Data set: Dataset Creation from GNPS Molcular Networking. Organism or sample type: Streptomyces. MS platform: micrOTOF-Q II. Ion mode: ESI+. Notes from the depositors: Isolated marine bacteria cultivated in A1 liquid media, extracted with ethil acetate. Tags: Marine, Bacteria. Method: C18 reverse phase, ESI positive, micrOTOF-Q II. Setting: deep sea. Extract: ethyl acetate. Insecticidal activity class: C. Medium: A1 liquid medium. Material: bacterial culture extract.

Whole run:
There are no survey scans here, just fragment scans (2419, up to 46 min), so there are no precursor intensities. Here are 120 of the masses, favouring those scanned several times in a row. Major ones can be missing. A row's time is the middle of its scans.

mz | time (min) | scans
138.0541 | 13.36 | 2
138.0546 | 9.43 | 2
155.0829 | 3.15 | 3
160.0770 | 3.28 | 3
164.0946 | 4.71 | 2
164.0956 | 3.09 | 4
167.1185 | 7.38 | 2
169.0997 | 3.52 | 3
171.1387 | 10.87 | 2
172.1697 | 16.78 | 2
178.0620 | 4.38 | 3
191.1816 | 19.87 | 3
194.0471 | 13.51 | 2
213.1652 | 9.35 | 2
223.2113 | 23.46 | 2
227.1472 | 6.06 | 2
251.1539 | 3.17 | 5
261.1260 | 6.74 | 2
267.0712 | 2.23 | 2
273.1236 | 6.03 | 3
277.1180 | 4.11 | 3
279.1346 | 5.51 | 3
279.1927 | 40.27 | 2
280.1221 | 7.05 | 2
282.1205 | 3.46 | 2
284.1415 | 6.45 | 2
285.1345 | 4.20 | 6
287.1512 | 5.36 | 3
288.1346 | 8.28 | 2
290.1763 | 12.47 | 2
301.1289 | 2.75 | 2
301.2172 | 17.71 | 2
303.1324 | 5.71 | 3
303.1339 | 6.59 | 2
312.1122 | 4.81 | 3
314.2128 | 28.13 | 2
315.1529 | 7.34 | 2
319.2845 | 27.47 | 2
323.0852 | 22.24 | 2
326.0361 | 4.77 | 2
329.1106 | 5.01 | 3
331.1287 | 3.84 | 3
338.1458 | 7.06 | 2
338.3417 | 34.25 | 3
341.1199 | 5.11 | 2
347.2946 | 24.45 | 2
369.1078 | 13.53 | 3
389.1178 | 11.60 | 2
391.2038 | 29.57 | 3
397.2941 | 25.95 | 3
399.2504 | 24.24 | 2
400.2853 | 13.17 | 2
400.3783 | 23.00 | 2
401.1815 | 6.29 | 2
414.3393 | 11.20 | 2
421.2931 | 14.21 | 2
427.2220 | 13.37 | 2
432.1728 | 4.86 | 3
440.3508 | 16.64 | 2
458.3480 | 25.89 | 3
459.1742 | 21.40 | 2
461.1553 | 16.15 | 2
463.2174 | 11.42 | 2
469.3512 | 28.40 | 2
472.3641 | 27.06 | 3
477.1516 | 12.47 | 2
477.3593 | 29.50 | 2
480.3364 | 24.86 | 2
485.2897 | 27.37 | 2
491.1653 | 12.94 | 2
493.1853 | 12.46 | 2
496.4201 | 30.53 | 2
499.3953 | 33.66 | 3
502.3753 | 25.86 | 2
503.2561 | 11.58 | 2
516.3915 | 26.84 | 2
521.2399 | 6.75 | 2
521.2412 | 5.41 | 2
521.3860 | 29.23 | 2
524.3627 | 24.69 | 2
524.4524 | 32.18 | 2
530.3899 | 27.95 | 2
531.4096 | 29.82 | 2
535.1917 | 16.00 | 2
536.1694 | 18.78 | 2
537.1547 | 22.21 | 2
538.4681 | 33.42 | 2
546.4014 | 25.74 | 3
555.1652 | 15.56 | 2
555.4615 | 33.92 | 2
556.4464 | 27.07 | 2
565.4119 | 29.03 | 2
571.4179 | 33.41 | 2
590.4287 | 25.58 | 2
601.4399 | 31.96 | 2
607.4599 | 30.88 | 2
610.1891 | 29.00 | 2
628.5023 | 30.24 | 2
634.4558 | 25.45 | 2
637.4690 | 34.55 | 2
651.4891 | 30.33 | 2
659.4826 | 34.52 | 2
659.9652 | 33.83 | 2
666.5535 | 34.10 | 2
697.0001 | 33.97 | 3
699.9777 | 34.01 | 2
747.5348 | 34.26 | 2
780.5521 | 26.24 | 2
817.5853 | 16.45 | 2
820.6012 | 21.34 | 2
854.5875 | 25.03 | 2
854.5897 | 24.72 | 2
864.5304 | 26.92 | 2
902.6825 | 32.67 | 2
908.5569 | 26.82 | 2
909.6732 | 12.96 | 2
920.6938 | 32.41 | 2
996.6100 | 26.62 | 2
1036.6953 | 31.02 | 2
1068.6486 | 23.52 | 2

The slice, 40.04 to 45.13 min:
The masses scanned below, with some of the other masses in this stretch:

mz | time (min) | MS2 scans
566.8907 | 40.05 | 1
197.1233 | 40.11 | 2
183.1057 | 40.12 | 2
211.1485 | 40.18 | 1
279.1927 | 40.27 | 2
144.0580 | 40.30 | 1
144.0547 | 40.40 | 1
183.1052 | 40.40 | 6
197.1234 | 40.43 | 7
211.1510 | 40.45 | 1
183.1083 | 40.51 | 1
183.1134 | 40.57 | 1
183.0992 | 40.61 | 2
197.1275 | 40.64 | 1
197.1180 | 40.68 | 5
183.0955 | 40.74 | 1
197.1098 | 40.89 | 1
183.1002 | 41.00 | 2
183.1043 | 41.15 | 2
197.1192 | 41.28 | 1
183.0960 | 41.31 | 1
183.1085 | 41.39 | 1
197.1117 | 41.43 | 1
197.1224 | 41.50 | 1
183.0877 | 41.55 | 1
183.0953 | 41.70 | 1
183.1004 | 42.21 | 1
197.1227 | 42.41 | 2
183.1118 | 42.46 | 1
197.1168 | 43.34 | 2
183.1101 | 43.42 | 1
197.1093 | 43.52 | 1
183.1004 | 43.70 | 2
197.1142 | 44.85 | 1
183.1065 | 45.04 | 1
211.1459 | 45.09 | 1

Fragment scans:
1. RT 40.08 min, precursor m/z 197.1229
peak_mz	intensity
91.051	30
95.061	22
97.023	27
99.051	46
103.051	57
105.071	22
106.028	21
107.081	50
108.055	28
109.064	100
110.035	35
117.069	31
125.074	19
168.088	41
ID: No formula scored well. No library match.

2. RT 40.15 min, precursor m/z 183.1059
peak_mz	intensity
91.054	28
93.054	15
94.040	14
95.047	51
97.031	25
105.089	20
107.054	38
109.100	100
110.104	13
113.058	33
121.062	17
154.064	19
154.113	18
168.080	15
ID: Fragments with one fitting formula: 105.089 C5H13O2+, 93.054 C3H9O3+. No formula scored well. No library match.

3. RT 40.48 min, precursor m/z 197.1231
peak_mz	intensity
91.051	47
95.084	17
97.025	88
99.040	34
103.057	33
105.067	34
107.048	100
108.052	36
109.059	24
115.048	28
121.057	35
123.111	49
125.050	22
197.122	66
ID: No formula scored well. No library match.

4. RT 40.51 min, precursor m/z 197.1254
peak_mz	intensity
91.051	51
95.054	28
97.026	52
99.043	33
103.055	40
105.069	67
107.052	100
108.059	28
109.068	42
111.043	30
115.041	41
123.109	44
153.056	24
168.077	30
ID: No formula scored well. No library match.

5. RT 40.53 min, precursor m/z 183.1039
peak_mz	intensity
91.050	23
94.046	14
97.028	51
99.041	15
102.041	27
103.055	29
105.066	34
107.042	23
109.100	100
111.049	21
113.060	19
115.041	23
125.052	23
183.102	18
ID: Best ion formula, uncertain: C10H15O3+. This scan alone may not settle the call.

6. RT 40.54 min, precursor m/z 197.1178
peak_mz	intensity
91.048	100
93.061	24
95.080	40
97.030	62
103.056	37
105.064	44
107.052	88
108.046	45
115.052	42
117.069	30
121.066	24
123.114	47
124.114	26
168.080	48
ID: Fragments with one fitting formula: 97.030 C5H5O2+. No formula scored well. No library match.

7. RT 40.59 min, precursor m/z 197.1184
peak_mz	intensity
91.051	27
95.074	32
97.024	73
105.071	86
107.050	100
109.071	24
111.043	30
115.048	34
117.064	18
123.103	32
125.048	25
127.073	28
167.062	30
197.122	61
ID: No formula scored well. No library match.

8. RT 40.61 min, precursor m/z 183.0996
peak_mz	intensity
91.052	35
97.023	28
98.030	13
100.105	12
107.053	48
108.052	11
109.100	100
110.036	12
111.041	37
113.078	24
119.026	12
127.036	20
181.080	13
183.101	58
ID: Best ion formula, uncertain: C10H15O3+. This scan alone may not settle the call. Some main peaks are unassigned, so the spectrum may be mixed.

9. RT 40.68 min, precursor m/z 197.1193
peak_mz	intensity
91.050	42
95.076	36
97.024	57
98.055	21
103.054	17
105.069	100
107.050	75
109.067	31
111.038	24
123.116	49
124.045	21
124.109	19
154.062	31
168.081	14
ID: Best ion formula, uncertain: C11H17O3+. This scan alone may not settle the call.

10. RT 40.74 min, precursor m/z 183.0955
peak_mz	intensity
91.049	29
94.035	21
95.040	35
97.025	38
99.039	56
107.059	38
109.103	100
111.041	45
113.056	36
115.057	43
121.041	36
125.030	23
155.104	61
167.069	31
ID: No formula scored well. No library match.

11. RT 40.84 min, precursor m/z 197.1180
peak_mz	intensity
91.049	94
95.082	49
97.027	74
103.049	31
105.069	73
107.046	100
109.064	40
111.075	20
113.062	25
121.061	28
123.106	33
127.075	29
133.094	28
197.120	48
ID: Best ion formula, uncertain: C11H17O3+. Some main peaks are unassigned, so the spectrum may be mixed.

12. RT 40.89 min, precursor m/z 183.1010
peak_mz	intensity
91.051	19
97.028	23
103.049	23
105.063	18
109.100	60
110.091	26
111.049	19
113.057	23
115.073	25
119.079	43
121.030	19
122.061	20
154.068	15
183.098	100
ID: Precursor loses C2H2O3 to 109.100. No formula scored well. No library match.

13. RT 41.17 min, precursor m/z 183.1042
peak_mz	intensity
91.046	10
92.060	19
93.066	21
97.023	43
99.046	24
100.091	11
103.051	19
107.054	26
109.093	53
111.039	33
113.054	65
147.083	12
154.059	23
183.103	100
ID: Precursor loses 2 H2O to 147.083. No formula scored well. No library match.

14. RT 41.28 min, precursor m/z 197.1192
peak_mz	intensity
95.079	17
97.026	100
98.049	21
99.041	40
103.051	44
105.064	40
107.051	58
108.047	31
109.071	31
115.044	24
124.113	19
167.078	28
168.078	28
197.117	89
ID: Fragments with one fitting formula: 124.113 C8H14N+. No formula scored well. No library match.

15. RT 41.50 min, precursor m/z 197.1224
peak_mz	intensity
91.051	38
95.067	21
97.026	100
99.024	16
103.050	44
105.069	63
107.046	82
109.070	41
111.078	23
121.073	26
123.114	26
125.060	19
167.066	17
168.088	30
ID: No formula scored well. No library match.

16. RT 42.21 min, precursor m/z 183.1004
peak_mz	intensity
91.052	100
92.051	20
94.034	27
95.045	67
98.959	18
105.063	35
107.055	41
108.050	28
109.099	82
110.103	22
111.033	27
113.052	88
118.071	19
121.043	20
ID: Precursor loses C2H2O3 to 109.099. No formula scored well. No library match.

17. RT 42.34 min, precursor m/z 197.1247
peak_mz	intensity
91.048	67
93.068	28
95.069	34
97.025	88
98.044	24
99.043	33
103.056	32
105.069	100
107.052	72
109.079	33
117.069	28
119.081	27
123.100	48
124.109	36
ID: No formula scored well. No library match.

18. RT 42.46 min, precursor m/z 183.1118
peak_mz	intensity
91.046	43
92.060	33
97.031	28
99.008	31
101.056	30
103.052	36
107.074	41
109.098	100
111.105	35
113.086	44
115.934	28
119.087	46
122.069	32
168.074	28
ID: No formula scored well. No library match.

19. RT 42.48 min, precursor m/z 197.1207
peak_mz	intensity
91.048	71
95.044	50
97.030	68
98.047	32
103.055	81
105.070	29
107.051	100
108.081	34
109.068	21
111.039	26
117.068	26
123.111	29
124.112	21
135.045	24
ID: Fragments with one fitting formula: 97.030 C5H5O2+. No formula scored well. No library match.

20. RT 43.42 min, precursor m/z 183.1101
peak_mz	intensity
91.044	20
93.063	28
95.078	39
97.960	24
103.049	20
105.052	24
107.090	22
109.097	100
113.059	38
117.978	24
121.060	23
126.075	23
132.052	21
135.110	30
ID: No formula scored well. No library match.

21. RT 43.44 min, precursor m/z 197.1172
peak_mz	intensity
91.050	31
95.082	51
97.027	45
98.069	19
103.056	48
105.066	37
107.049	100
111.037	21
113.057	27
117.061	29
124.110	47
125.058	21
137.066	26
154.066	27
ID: Best ion formula, uncertain: C11H17O3+. Some main peaks are unassigned, so the spectrum may be mixed.

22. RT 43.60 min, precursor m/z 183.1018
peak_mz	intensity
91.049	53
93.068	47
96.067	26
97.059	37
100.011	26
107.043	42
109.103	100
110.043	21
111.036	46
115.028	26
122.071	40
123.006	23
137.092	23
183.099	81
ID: Ion C10H15O3+, likely [M+H]+ of C10H14O3; structure open. Some main peaks are unassigned, so the spectrum may be mixed.

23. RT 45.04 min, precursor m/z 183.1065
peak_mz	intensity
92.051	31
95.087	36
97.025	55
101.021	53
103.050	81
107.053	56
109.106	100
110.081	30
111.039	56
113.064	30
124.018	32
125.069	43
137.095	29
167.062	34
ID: Precursor loses C2H2O3 to 109.106. No formula scored well. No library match.

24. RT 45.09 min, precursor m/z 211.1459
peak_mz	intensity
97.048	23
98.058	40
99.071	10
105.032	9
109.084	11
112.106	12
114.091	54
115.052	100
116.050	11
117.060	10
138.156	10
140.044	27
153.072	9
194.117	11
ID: Precursor loses NH3 to 194.117. Formula candidates: C11H19N2O2+ 0.47. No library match.

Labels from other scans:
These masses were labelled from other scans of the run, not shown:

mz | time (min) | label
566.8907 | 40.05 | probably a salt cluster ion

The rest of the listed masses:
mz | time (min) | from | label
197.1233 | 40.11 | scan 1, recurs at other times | unassigned (perhaps background, or a peak's tail)
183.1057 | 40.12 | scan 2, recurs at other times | unassigned (perhaps background, or a peak's tail)
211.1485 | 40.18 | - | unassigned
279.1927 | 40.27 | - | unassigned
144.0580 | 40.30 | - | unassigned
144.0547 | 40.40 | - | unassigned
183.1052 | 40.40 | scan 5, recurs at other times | tentatively C10H15O3+ (perhaps background, or a peak's tail)
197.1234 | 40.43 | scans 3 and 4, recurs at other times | unassigned (perhaps background, or a peak's tail)
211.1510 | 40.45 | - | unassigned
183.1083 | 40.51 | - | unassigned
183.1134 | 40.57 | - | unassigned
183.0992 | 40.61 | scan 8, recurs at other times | tentatively C10H15O3+ (the spectrum may be mixed) (perhaps background, or a peak's tail)
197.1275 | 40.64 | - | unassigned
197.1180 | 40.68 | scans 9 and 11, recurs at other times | tentatively C11H17O3+ (perhaps background, or a peak's tail)
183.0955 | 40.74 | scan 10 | unassigned
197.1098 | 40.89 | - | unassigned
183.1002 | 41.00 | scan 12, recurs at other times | unassigned (perhaps background, or a peak's tail)
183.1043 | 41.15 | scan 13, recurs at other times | unassigned (perhaps background, or a peak's tail)
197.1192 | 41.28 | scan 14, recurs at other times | unassigned (perhaps background, or a peak's tail)
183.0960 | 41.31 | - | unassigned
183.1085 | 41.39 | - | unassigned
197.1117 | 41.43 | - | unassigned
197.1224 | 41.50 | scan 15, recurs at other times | unassigned (perhaps background, or a peak's tail)
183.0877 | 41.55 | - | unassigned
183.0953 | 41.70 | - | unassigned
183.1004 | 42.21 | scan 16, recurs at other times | unassigned (perhaps background, or a peak's tail)
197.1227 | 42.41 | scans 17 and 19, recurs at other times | unassigned (perhaps background, or a peak's tail)
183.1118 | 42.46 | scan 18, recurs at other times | unassigned (perhaps background, or a peak's tail)
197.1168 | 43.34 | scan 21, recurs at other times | tentatively C11H17O3+ (the spectrum may be mixed) (perhaps background, or a peak's tail)
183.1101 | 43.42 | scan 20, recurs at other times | unassigned (perhaps background, or a peak's tail)
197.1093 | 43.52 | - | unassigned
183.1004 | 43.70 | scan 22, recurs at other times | probably C10H14O3 [M+H]+ (the spectrum may be mixed) (perhaps background, or a peak's tail)
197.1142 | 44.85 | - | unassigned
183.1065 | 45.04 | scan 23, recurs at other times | unassigned (perhaps background, or a peak's tail)
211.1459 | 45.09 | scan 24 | unassigned